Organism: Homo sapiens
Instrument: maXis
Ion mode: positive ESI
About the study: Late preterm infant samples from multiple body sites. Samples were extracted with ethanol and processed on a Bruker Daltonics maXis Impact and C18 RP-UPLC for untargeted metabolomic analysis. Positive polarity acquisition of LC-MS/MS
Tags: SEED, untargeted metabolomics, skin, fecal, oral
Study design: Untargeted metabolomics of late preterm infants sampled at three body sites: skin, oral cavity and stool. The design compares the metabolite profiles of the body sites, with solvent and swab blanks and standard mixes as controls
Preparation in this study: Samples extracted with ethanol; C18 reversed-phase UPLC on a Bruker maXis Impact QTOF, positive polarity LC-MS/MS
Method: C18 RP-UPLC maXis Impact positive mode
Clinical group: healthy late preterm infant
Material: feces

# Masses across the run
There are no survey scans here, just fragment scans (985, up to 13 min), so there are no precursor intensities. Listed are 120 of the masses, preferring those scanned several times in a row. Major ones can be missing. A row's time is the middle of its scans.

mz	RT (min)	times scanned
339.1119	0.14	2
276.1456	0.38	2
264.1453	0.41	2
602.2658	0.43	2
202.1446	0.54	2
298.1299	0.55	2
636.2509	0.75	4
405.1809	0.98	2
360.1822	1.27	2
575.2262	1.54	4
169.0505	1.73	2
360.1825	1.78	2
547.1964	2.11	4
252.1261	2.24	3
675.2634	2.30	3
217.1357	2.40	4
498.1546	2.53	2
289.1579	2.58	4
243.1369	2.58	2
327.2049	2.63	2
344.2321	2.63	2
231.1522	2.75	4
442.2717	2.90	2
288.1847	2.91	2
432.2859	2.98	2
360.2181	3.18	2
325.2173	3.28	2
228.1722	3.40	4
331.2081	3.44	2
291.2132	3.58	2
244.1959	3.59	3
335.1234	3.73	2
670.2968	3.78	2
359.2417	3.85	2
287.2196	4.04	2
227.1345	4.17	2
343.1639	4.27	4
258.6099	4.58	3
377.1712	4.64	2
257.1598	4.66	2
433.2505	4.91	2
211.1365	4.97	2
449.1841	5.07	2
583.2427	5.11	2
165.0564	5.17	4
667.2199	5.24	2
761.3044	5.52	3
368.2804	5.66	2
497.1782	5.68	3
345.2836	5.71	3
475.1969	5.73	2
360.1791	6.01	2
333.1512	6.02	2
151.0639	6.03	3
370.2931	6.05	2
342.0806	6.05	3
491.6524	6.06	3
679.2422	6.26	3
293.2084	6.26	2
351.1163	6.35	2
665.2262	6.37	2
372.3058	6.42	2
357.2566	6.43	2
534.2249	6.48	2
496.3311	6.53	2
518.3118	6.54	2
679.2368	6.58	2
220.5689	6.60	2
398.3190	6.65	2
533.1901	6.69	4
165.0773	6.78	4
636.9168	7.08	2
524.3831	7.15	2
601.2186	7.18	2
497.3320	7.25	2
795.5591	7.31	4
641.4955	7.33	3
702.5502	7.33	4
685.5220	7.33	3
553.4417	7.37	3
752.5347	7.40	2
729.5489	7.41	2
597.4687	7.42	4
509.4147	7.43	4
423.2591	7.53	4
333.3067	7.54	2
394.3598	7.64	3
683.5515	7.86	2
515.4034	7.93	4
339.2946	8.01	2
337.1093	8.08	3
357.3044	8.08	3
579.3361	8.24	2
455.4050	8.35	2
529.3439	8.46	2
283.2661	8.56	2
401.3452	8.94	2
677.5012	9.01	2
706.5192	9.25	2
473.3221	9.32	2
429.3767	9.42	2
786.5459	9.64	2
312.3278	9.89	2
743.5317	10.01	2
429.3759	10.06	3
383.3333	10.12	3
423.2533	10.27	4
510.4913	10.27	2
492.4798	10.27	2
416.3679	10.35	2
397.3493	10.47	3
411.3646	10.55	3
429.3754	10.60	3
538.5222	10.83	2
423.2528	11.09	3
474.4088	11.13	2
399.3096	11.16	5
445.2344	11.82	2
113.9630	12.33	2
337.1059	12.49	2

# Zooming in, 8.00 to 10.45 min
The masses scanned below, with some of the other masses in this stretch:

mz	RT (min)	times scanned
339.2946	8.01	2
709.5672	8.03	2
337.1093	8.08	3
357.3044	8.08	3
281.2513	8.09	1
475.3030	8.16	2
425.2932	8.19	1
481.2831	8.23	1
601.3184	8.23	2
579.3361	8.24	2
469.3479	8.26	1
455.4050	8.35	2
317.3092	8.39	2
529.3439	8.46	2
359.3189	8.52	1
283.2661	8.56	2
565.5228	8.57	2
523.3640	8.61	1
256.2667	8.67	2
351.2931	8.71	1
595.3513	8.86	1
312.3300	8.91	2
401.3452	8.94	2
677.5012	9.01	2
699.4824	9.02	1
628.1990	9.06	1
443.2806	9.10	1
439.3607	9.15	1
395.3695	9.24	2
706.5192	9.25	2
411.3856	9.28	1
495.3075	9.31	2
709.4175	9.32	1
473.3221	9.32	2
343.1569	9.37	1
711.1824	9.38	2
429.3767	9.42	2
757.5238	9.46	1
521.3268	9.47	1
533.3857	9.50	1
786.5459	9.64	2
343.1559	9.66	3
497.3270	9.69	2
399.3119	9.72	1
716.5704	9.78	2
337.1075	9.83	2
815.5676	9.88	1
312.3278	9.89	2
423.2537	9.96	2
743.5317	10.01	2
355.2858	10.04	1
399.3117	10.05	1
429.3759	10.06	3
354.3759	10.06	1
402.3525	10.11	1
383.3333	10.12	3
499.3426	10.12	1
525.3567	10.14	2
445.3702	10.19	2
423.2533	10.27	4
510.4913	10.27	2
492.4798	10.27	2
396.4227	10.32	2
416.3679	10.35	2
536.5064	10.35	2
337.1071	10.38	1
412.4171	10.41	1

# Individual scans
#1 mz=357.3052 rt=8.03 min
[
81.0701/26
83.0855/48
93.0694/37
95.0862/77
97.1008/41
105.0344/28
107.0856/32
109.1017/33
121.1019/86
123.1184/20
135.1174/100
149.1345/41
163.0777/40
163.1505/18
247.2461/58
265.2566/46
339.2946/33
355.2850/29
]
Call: C21H41O4+; most likely C21H40O4 as [M+H]+. No structure assigned. (p = 0.98).
Peak formulas, by exact mass: 149.1345 = C11H17+ | 135.1174 = C10H15+ | 123.1184 = C9H15+ | 121.1019 = C9H13+ | 109.1017 = C8H13+ | 107.0856 = C8H11+ | 105.0344 = C7H5O+ | 97.1008 = C7H13+ | 95.0862 = C7H11+ | 93.0694 = C7H9+ | 83.0855 = C6H11+ | 81.0701 = C6H9+

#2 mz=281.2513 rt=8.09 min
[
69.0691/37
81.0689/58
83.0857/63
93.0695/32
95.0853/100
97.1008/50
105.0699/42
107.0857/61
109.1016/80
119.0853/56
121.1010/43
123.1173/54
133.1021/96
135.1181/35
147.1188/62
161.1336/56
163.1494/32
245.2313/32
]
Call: Ion formula C18H33O2+; adduct and structure open. (p = 1.00). Likely class: Fatty Acyls.
Peak formulas, by exact mass: 163.1494 = C12H19+ | 147.1188 = C11H15+ | 135.1181 = C10H15+ | 133.1021 = C10H13+ | 123.1173 = C9H15+ | 121.1010 = C9H13+ | 119.0853 = C9H11+ | 109.1016 = C8H13+ | 107.0857 = C8H11+ | 105.0699 = C8H9+ | 97.1008 = C7H13+ | 95.0853 = C7H11+ | 93.0695 = C7H9+ | 83.0857 = C6H11+ | 81.0689 = C6H9+ | 69.0691 = C5H9+

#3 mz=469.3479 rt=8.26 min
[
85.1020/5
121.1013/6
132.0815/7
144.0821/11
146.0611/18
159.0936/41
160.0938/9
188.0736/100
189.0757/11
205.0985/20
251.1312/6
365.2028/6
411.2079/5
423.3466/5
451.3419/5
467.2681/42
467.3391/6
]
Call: Ion formula C29H45N2O3+; adduct and structure open. A better scan would help confirm this. Some main peaks are unassigned, so the spectrum may be mixed.

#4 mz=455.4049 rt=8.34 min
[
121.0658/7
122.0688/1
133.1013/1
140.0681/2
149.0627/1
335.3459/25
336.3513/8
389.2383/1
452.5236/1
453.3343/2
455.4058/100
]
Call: Ion formula probably C30H51N2O+. (p = 0.65).
Peak formulas, by exact mass: 455.4058 = precursor | 335.3459 = C22H43N2+ | 121.0658 = C8H9O+

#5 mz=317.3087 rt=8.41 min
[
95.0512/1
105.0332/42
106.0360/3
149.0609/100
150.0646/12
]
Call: Ion formula probably C19H41O3+.

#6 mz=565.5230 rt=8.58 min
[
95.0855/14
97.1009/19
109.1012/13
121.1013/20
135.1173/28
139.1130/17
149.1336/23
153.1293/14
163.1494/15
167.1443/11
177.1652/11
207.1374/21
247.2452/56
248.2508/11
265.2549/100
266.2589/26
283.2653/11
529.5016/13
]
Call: Ion formula C36H69O4+; adduct and structure open. (p = 1.00). Likely class: Fatty Acyls.
Peak formulas, by exact mass: 529.5016 = C36H65O2+ (loss of 2 H2O) | 283.2653 = C18H35O2+ | 265.2549 = C18H33O+ | 247.2452 = C18H31+ | 207.1374 = C13H19O2+ | 177.1652 = C13H21+ | 167.1443 = C11H19O+ | 163.1494 = C12H19+ | 153.1293 = C10H17O+ | 149.1336 = C11H17+ | 139.1130 = C9H15O+ | 135.1173 = C10H15+ | 121.1013 = C9H13+ | 109.1012 = C8H13+ | 97.1009 = C7H13+ | 95.0855 = C7H11+

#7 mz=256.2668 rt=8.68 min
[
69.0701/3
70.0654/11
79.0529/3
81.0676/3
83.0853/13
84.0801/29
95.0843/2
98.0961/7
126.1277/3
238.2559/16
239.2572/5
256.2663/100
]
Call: C16H34NO+; most likely C16H33NO as [M+H]+. No structure assigned. (p = 0.98).
Peak formulas, by exact mass: 256.2663 = precursor | 238.2559 = C16H32N+ (loss of H2O) | 126.1277 = C8H16N+ | 98.0961 = C6H12N+ | 95.0843 = C7H11+ | 84.0801 = C5H10N+ | 83.0853 = C6H11+ | 70.0654 = C4H8N+ | 69.0701 = C5H9+

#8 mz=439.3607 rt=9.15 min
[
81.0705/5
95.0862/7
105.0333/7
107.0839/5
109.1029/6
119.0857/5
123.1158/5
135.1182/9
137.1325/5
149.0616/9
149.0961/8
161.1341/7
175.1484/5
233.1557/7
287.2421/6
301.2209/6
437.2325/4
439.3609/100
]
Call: Ion formula C30H47O2+; adduct and structure open. (p = 0.99). Likely class: Prenol lipids.
Peak formulas, by exact mass: 439.3609 = precursor | 233.1557 = C15H21O2+ | 175.1484 = C13H19+ | 161.1341 = C12H17+ | 149.0961 = C10H13O+ | 149.0616 = C9H9O2+ | 137.1325 = C10H17+ | 135.1182 = C10H15+ | 123.1158 = C9H15+ | 119.0857 = C9H11+ | 109.1029 = C8H13+ | 105.0333 = C7H5O+ | 95.0862 = C7H11+ | 81.0705 = C6H9+
Ranked candidates for C30H46O2 [M+H]+: CC1=CCC2(C)CCC3(C)C(=CC(=O)C4C5(C)CCC(O)C(C)(C)C5CCC43C)C2C1C, p=0.08 | Olean-12-ene-3,11-dione, CC1(C)CCC2(C)CCC3(C)C(=CC(=O)C4C5(C)CCC(=O)C(C)(C)C5CCC43C)C2C1, p=0.06 | CC(C)C1CCC2(C)CCC3(C)C(CCC4C5(C)C6=C(O6)C(=O)C(C)(C)C5CCC43C)C12, p=0.03 | something else, p=0.83

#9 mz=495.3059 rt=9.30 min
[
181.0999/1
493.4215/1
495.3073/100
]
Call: C29H45NaO3P+; most likely C29H45O3P as [M+Na]+. No structure assigned. (p = 0.88) Likely class: Benzene and substituted derivatives. Another ion of the same compound would help confirm this.

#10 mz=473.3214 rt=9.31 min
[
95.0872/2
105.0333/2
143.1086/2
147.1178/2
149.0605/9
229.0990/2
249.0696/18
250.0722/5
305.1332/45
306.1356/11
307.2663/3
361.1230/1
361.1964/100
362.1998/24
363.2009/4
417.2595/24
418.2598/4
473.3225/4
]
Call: Appears at about the same time as scan 9, and together they fit one molecule, C29H45O3P, as [M+Na]+ there and [M+H]+ here. So this ion is probably C29H46O3P+.
Peak formulas, by exact mass: 473.3225 = precursor | 417.2595 = C25H38O3P+ (loss of C4H8) | 361.1964 = C21H30O3P+ | 305.1332 = C17H22O3P+
Ranked candidates for C29H45O3P [M+H]+: CC(C)(C)c1ccc(OP(C)(=O)Oc2ccc(C(C)(C)C)cc2C(C)(C)C)c(C(C)(C)C)c1, p=0.25 | bis(2,4-ditert-butylphenyl) methyl phosphite, COP(Oc1ccc(C(C)(C)C)cc1C(C)(C)C)Oc1ccc(C(C)(C)C)cc1C(C)(C)C, p=0.14 | Cc1cc(C(C)(C)C)c(OP(O)Oc2ccc(C(C)(C)C)cc2C(C)(C)C)c(C(C)(C)C)c1, p=0.11 | something else, p=0.50

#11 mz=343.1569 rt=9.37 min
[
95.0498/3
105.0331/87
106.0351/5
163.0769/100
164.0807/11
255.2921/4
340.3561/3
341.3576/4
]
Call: [M+H]+ of C20H22O5; best candidate, uncertain: Di(propylene glycol) dibenzoate, CC(COCC(C)OC(=O)c1ccccc1)OC(=O)c1ccccc1. (p = 0.61). Likely class: Benzene and substituted derivatives.
Peak formulas, by exact mass: 163.0769 = C10H11O2+ | 105.0331 = C7H5O+
Ranked candidates for C20H22O5 [M+H]+: Di(propylene glycol) dibenzoate, CC(COCC(C)OC(=O)c1ccccc1)OC(=O)c1ccccc1, p=0.61 | 2-(2-benzoyloxypropoxy)propyl benzoate, CC(COC(=O)c1ccccc1)OCC(C)OC(=O)c1ccccc1, p=0.11 | 3-(3-benzoyloxypropoxy)propyl benzoate, O=C(OCCCOCCCOC(=O)c1ccccc1)c1ccccc1, p=0.10 | 2-(1-benzoyloxypropan-2-yloxy)propyl benzoate, CC(COC(=O)c1ccccc1)OC(C)COC(=O)c1ccccc1, p=0.09 | something else, p=0.09

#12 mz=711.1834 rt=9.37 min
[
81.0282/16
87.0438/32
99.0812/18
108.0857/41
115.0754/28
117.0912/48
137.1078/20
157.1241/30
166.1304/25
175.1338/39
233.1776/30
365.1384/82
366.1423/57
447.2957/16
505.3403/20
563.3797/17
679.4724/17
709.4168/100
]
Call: By mass alone: 157.1241 C9H17O2+, 87.0438 C4H7O2+.

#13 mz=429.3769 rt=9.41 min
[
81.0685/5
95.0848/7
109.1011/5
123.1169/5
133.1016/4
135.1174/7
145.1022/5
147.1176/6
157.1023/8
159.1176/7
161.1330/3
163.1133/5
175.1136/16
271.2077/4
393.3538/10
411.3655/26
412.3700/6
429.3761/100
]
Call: Tentatively CCC(CCC(C)C1CCC2C3C(=O)C=C4CC(O)CCC4(C)C3CCC12C)C(C)C or a related isomer (C29H48O2, [M+H]+). (p = 0.51). Likely class: Steroids and steroid derivatives.
Peak formulas, by exact mass: 429.3761 = precursor | 411.3655 = C29H47O+ (loss of H2O) | 393.3538 = C29H45+ (loss of 2 H2O) | 271.2077 = C19H27O+ | 175.1136 = C12H15O+ | 163.1133 = C11H15O+ | 161.1330 = C12H17+ | 159.1176 = C12H15+ | 157.1023 = C12H13+ | 147.1176 = C11H15+ | 145.1022 = C11H13+ | 135.1174 = C10H15+ | 133.1016 = C10H13+ | 123.1169 = C9H15+ | 109.1011 = C8H13+ | 95.0848 = C7H11+
Ranked candidates for C29H48O2 [M+H]+: CCC(CCC(C)C1CCC2C3C(=O)C=C4CC(O)CCC4(C)C3CCC12C)C(C)C, p=0.24 | 6alpha-hydroxystigmast-4-en-3-one, CCC(CCC(C)C1CCC2C3CC(O)C4=CC(=O)CCC4(C)C3CCC12C)C(C)C, p=0.10 | CCC(CCC(C)C1CCC2C3C(C=O)=C4CC(O)CCC4(C)C3CCC12C)C(C)C, p=0.05 | something else, p=0.61

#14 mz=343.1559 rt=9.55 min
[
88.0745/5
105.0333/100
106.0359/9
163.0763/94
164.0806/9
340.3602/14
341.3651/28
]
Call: [M+H]+ of C20H22O5; best candidate, uncertain: Di(propylene glycol) dibenzoate, CC(COCC(C)OC(=O)c1ccccc1)OC(=O)c1ccccc1. (p = 0.59). Likely class: Benzene and substituted derivatives.
Peak formulas, by exact mass: 163.0763 = C10H11O2+ | 105.0333 = C7H5O+
Ranked candidates for C20H22O5 [M+H]+: Di(propylene glycol) dibenzoate, CC(COCC(C)OC(=O)c1ccccc1)OC(=O)c1ccccc1, p=0.59 | 2-(2-benzoyloxypropoxy)propyl benzoate, CC(COC(=O)c1ccccc1)OCC(C)OC(=O)c1ccccc1, p=0.11 | 3-(3-benzoyloxypropoxy)propyl benzoate, O=C(OCCCOCCCOC(=O)c1ccccc1)c1ccccc1, p=0.10 | 2-(1-benzoyloxypropan-2-yloxy)propyl benzoate, CC(COC(=O)c1ccccc1)OC(C)COC(=O)c1ccccc1, p=0.09 | something else, p=0.11

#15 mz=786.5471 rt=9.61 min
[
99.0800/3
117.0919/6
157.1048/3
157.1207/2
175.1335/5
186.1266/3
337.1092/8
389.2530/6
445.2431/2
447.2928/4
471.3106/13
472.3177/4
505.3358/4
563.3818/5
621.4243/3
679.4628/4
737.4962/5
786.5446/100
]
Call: Ion formula probably C44H78NNaO7P+. Another ion of the same compound would help confirm this.

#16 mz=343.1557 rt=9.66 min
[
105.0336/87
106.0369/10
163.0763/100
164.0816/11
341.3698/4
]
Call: [M+H]+ of C20H22O5; best candidate, uncertain: Di(propylene glycol) dibenzoate, CC(COCC(C)OC(=O)c1ccccc1)OC(=O)c1ccccc1. (p = 0.61). Likely class: Benzene and substituted derivatives.
Peak formulas, by exact mass: 163.0763 = C10H11O2+ | 105.0336 = C7H5O+
Ranked candidates for C20H22O5 [M+H]+: Di(propylene glycol) dibenzoate, CC(COCC(C)OC(=O)c1ccccc1)OC(=O)c1ccccc1, p=0.61 | 2-(2-benzoyloxypropoxy)propyl benzoate, CC(COC(=O)c1ccccc1)OCC(C)OC(=O)c1ccccc1, p=0.11 | 3-(3-benzoyloxypropoxy)propyl benzoate, O=C(OCCCOCCCOC(=O)c1ccccc1)c1ccccc1, p=0.10 | 2-(1-benzoyloxypropan-2-yloxy)propyl benzoate, CC(COC(=O)c1ccccc1)OC(C)COC(=O)c1ccccc1, p=0.09 | something else, p=0.09

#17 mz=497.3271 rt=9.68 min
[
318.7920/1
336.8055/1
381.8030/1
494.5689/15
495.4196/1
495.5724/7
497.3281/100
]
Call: Ion formula C29H46NaO5+; adduct and structure open. Another ion of the same compound would help confirm this.

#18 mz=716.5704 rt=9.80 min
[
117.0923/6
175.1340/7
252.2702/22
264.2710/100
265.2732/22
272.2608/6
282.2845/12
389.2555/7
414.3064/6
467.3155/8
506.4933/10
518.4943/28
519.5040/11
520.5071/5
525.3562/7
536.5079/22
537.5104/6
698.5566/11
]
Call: C40H78NO9+; most likely C40H77NO9 as [M+H]+. No structure assigned. (p = 0.96). Likely class: Sphingolipids.
Peak formulas, by exact mass: 698.5566 = C40H76NO8+ (loss of H2O) | 536.5079 = C34H66NO3+ | 518.4943 = C34H64NO2+ | 506.4933 = C33H64NO2+ | 389.2555 = C20H37O7+ | 272.2608 = C16H34NO2+ | 264.2710 = C18H34N+ | 252.2702 = C17H34N+ | 175.1340 = C9H19O3+ | 117.0923 = C6H13O2+

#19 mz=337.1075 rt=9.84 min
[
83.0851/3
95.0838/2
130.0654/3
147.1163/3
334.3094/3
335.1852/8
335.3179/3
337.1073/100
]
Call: Ion formula probably C18H18NaO5+. A better scan would help confirm this.

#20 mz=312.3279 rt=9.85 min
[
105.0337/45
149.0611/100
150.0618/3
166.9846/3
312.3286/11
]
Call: Ion formula probably C20H42NO+. This spectrum alone may not be enough to confirm it. Some main peaks are unassigned, so the spectrum may be mixed.

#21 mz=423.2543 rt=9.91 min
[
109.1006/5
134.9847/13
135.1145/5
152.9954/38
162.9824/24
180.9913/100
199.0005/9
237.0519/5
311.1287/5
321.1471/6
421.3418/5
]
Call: C20H40O7P+; most likely C20H39O7P as [M+H]+. No structure assigned. A better scan would help confirm this. (p = 0.86).
Peak formulas, by exact mass: 321.1471 = C14H26O6P+ | 311.1287 = C12H24O7P+ | 237.0519 = C8H14O6P+ | 199.0005 = C4H8O7P+ | 180.9913 = C4H6O6P+ | 152.9954 = C3H6O5P+ | 134.9847 = C3H4O4P+ | 109.1006 = C8H13+
Ranked candidates for C20H39O7P [M+H]+: dibutyl 2-dibutoxyphosphorylbutanedioate, CCCCOC(=O)CC(C(=O)OCCCC)P(=O)(OCCCC)OCCCC, p=0.30 | (1,4-dioctoxy-1,4-dioxobutan-2-yl)phosphonic acid, CCCCCCCCOC(=O)CC(C(=O)OCCCCCCCC)P(=O)(O)O, p=0.11 | something else, p=0.59

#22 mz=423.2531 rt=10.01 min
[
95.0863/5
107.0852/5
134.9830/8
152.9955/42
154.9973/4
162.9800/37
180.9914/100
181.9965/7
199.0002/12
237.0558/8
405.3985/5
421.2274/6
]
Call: C20H40O7P+; most likely C20H39O7P as [M+H]+. No structure assigned. A better scan would help confirm this. (p = 0.86).
Peak formulas, by exact mass: 199.0002 = C4H8O7P+ | 180.9914 = C4H6O6P+ | 162.9800 = C4H4O5P+ | 152.9955 = C3H6O5P+ | 107.0852 = C8H11+ | 95.0863 = C7H11+
Ranked candidates for C20H39O7P [M+H]+: dibutyl 2-dibutoxyphosphorylbutanedioate, CCCCOC(=O)CC(C(=O)OCCCC)P(=O)(OCCCC)OCCCC, p=0.30 | (1,4-dioctoxy-1,4-dioxobutan-2-yl)phosphonic acid, CCCCCCCCOC(=O)CC(C(=O)OCCCCCCCC)P(=O)(O)O, p=0.11 | something else, p=0.59

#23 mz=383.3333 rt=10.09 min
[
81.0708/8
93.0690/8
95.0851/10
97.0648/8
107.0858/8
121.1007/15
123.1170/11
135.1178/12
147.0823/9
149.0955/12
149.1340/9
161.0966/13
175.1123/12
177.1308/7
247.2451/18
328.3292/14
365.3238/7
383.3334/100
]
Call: [M+H]+ of C27H42O, probably Cholest-4,6-Dien-3-One, CC(C)CCCC(C)C1CCC2C3C=CC4=CC(=O)CCC4(C)C3CCC12C. (p = 0.71). Likely class: Steroids and steroid derivatives.
Peak formulas, by exact mass: 383.3334 = precursor | 365.3238 = C27H41+ (loss of H2O) | 247.2451 = C18H31+ | 175.1123 = C12H15O+ | 161.0966 = C11H13O+ | 149.1340 = C11H17+ | 149.0955 = C10H13O+ | 147.0823 = C10H11O+ | 135.1178 = C10H15+ | 123.1170 = C9H15+ | 121.1007 = C9H13+ | 107.0858 = C8H11+ | 97.0648 = C6H9O+ | 95.0851 = C7H11+ | 93.0690 = C7H9+ | 81.0708 = C6H9+
Ranked candidates for C27H42O [M+H]+: Cholest-4,6-Dien-3-One, CC(C)CCCC(C)C1CCC2C3C=CC4=CC(=O)CCC4(C)C3CCC12C, p=0.71 | something else, p=0.29

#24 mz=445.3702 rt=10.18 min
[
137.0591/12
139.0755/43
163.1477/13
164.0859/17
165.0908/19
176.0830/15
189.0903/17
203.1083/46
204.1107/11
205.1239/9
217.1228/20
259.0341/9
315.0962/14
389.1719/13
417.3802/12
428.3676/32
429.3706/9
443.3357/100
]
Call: C29H49O3+; most likely C29H48O3 as [M+H]+. No structure assigned. (p = 0.76). Likely class: Prenol lipids. A better scan would help confirm this.
Peak formulas, by exact mass: 217.1228 = C14H17O2+ | 205.1239 = C13H17O2+ | 203.1083 = C13H15O2+ | 189.0903 = C12H13O2+ | 165.0908 = C10H13O2+ | 163.1477 = C12H19+ | 139.0755 = C8H11O2+ | 137.0591 = C8H9O2+
Ranked candidates for C29H48O3 [M+H]+: Cc1c(C)c2c(c(C)c1O)CCC(C)(CCCC(C)CCCC(C)CCCC(C)C=O)O2 (in silico), p=0.06 | Cc1c(C)c2c(c(C)c1O)CC(=O)C(C)(CCCC(C)CCCC(C)CCCC(C)C)O2, p=0.03 | Cc1c(C)c2c(c(C)c1O)CCC(C)(CCCC(C)CCCC(C)CCCC1(C)CO1)O2 (in silico), p=0.03 | something else, p=0.88

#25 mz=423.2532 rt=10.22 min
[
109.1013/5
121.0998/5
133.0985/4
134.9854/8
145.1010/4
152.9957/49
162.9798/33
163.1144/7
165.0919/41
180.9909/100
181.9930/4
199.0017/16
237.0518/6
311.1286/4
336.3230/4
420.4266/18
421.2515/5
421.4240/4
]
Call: C20H40O7P+; most likely C20H39O7P as [M+H]+. No structure assigned. A better scan would help confirm this. (p = 0.86).
Peak formulas, by exact mass: 237.0518 = C8H14O6P+ | 180.9909 = C4H6O6P+ | 165.0919 = C10H13O2+ | 162.9798 = C4H4O5P+ | 152.9957 = C3H6O5P+ | 145.1010 = C11H13+ | 134.9854 = C3H4O4P+ | 109.1013 = C8H13+
Ranked candidates for C20H39O7P [M+H]+: dibutyl 2-dibutoxyphosphorylbutanedioate, CCCCOC(=O)CC(C(=O)OCCCC)P(=O)(OCCCC)OCCCC, p=0.30 | (1,4-dioctoxy-1,4-dioxobutan-2-yl)phosphonic acid, CCCCCCCCOC(=O)CC(C(=O)OCCCCCCCC)P(=O)(O)O, p=0.11 | something else, p=0.59

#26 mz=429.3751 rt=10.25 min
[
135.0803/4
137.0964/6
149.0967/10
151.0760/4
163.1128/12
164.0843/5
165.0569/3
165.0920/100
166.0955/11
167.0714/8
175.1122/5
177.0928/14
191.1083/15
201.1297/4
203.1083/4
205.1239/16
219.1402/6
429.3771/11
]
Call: Ion formula C29H49O2+; adduct and structure open. (p = 0.99). Likely class: Prenol lipids.
Peak formulas, by exact mass: 429.3771 = precursor | 219.1402 = C14H19O2+ | 205.1239 = C13H17O2+ | 191.1083 = C12H15O2+ | 177.0928 = C11H13O2+ | 175.1122 = C12H15O+ | 165.0920 = C10H13O2+ | 163.1128 = C11H15O+ | 151.0760 = C9H11O2+ | 149.0967 = C10H13O+ | 137.0964 = C9H13O+ | 135.0803 = C9H11O+
Ranked candidates: Cc1c(C)c2c(c(C)c1O)C=CC(C)(CCCC(C)CCCC(C)CCCC(C)C)O2 as [M+H]+, p=0.12 | Tocopherylquinone, CC1=C(C)C(=O)C(CCC(C)(O)CCCC(C)CCCC(C)CCCC(C)C)=C(C)C1=O as [M+H-H2O]+, p=0.09 | Cc1c(C)c2c(c(C)c1O)CCC(C)(CCCC(C)CCCC(C)CCCC(C)(C)O)O2 as [M+H-H2O]+, p=0.04 | 13-hydroxy-alpha-tocopherol, Cc1c(C)c2c(c(C)c1O)CCC(C)(CCCC(C)CCCC(C)CCCC(C)CO)O2 as [M+H-H2O]+, p=0.03 | something else, p=0.72

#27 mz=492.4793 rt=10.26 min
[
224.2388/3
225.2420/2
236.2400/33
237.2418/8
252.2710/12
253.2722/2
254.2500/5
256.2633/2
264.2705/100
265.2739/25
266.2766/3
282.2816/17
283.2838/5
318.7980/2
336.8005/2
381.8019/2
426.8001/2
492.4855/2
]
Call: Lipid: Cer 32:1;O2 (C32H63NO3, [M+H-H2O]+). Sum composition; the individual chains are not resolved.
Peak formulas, by exact mass: 282.2816 = C18H36NO+ | 264.2705 = C18H34N+ | 254.2500 = C16H32NO+ | 252.2710 = C17H34N+ | 236.2400 = C16H30N+

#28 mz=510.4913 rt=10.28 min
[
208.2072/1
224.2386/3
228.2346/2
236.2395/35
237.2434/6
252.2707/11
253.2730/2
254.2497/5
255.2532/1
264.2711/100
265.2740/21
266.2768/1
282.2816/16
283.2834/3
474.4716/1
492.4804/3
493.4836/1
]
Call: Comes out with scan 27, and together they fit one molecule, C32H63NO3, as [M+H-H2O]+ there and [M+H]+ here. ceramide; Cer 32:1;O2; C32H63NO3; [M+H]+.
Peak formulas, by exact mass: 282.2816 = C18H36NO+ | 264.2711 = C18H34N+ | 254.2497 = C16H32NO+ | 252.2707 = C17H34N+ | 236.2395 = C16H30N+

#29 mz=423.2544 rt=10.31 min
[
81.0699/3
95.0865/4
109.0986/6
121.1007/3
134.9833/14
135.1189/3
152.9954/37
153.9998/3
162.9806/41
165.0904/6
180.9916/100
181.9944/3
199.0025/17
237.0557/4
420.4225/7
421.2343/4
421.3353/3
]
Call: C20H40O7P+; most likely C20H39O7P as [M+H]+. No structure assigned. A better scan would help confirm this. (p = 0.86).
Peak formulas, by exact mass: 180.9916 = C4H6O6P+ | 165.0904 = C10H13O2+ | 162.9806 = C4H4O5P+ | 152.9954 = C3H6O5P+ | 134.9833 = C3H4O4P+ | 95.0865 = C7H11+
Ranked candidates for C20H39O7P [M+H]+: dibutyl 2-dibutoxyphosphorylbutanedioate, CCCCOC(=O)CC(C(=O)OCCCC)P(=O)(OCCCC)OCCCC, p=0.30 | (1,4-dioctoxy-1,4-dioxobutan-2-yl)phosphonic acid, CCCCCCCCOC(=O)CC(C(=O)OCCCCCCCC)P(=O)(O)O, p=0.11 | something else, p=0.59

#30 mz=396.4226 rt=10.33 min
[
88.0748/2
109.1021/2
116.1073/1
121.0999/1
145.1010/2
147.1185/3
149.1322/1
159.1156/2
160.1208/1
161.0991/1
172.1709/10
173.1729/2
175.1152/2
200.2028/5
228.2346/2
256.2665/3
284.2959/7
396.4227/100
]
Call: Tentatively N-hexadecyldecanamide, CCCCCCCCCCCCCCCCNC(=O)CCCCCCCCC or a related isomer (C26H53NO, [M+H]+). (p = 0.50).
Peak formulas, by exact mass: 396.4227 = precursor | 284.2959 = C18H38NO+ | 256.2665 = C16H34NO+ | 228.2346 = C14H30NO+ | 200.2028 = C12H26NO+ | 172.1709 = C10H22NO+ | 149.1322 = C11H17+ | 116.1073 = C6H14NO+ | 109.1021 = C8H13+ | 88.0748 = C4H10NO+
Ranked candidates for C26H53NO [M+H]+: N-hexadecyldecanamide, CCCCCCCCCCCCCCCCNC(=O)CCCCCCCCC, p=0.40 | N-octyloctadecanamide, CCCCCCCCCCCCCCCCCC(=O)NCCCCCCCC, p=0.15 | 16-methyl-N-octylheptadecanamide, CCCCCCCCNC(=O)CCCCCCCCCCCCCCC(C)C, p=0.04 | something else, p=0.41

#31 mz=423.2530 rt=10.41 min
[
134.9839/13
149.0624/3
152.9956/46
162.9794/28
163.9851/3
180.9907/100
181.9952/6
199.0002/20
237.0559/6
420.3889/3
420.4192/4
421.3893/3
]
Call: C20H40O7P+; most likely C20H39O7P as [M+H]+. No structure assigned. A better scan would help confirm this. (p = 0.86).
Peak formulas, by exact mass: 199.0002 = C4H8O7P+ | 180.9907 = C4H6O6P+ | 162.9794 = C4H4O5P+ | 152.9956 = C3H6O5P+ | 134.9839 = C3H4O4P+
Ranked candidates for C20H39O7P [M+H]+: dibutyl 2-dibutoxyphosphorylbutanedioate, CCCCOC(=O)CC(C(=O)OCCCC)P(=O)(OCCCC)OCCCC, p=0.30 | (1,4-dioctoxy-1,4-dioxobutan-2-yl)phosphonic acid, CCCCCCCCOC(=O)CC(C(=O)OCCCCCCCC)P(=O)(O)O, p=0.11 | something else, p=0.59

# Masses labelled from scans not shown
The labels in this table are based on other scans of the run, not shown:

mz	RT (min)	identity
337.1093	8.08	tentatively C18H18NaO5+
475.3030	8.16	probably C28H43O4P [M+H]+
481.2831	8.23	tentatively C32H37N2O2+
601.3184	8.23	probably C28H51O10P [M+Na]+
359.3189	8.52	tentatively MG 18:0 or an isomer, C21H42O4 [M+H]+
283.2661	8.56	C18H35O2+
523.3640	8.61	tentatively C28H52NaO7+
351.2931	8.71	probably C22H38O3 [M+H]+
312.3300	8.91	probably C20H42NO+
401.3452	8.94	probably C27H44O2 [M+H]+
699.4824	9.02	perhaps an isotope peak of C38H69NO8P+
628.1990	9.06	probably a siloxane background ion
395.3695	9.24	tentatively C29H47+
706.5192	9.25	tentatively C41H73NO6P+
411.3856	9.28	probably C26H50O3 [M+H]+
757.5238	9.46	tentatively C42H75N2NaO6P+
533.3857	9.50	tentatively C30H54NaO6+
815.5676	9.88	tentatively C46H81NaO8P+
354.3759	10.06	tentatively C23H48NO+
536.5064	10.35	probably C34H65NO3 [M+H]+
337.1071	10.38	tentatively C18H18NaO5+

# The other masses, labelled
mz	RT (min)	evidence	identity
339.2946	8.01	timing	probably [M+H-H2O]+ of the molecule that gives 357.3044 (C21H40O4)
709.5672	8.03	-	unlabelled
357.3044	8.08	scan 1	probably C21H40O4 [M+H]+
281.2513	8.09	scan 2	C18H33O2+
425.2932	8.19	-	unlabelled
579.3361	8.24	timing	probably [M+H]+ of the molecule that gives 601.3184 (C28H51O10P)
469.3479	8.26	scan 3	probably C29H45N2O3+ (the spectrum may be mixed)
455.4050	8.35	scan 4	tentatively C30H51N2O+
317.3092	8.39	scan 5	tentatively C19H41O3+
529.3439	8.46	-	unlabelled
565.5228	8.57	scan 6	C36H69O4+
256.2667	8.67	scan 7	probably C16H33NO [M+H]+
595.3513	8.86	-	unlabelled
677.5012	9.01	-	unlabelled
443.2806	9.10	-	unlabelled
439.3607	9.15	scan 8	C30H47O2+
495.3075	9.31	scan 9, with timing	probably [M+Na]+ of the molecule that gives 473.3221 (C29H45O3P)
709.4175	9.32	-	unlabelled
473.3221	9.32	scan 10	probably C29H45O3P [M+H]+
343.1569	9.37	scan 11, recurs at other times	tentatively Di(propylene glycol) dibenzoate, C20H22O5 [M+H]+, usually a lab contaminant (perhaps background, or a peak's tail)
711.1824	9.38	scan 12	unlabelled
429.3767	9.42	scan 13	tentatively CCC(CCC(C)C1CCC2C3C(=O)C=C4CC(O)CCC4(C)C3CCC12C)C(C)C or an isomer, C29H48O2 [M+H]+
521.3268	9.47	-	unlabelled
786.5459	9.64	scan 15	tentatively C44H78NNaO7P+
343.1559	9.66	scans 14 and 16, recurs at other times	tentatively Di(propylene glycol) dibenzoate, C20H22O5 [M+H]+, usually a lab contaminant (perhaps background, or a peak's tail)
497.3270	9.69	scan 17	probably C29H46NaO5+
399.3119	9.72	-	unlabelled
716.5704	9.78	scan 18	probably C40H77NO9 [M+H]+
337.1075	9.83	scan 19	tentatively C18H18NaO5+
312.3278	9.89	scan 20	tentatively C20H42NO+ (the spectrum may be mixed)
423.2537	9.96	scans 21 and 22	probably C20H39O7P [M+H]+
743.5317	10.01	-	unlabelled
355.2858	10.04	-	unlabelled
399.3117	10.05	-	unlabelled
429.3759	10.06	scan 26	C29H49O2+
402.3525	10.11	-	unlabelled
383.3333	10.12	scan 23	likely Cholest-4,6-Dien-3-One, C27H42O [M+H]+
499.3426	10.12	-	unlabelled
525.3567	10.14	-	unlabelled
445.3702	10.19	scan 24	probably C29H48O3 [M+H]+
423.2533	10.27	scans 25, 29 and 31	probably C20H39O7P [M+H]+
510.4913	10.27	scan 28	Cer 32:1;O2, C32H63NO3 [M+H]+
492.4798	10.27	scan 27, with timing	probably [M+H-H2O]+ of the molecule that gives 510.4913 (Cer 32:1;O2)
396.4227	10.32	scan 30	tentatively N-hexadecyldecanamide or an isomer, C26H53NO [M+H]+
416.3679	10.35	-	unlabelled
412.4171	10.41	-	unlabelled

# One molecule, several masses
- At 8.08 min, 2 masses probably come from one molecule, C21H40O4: 357.3044 [M+H]+ and 339.2946 [M+H-H2O]+.
- At 8.23 min, 2 masses probably come from one molecule, C28H51O10P: 601.3184 [M+Na]+ and 579.3361 [M+H]+.
- At 9.32 min, 2 masses probably come from one molecule, C29H45O3P: 473.3221 [M+H]+ and 495.3075 [M+Na]+.
- At 10.27 min, 2 masses probably come from one molecule, Cer 32:1;O2 (C32H63NO3): 510.4913 [M+H]+ and 492.4798 [M+H-H2O]+.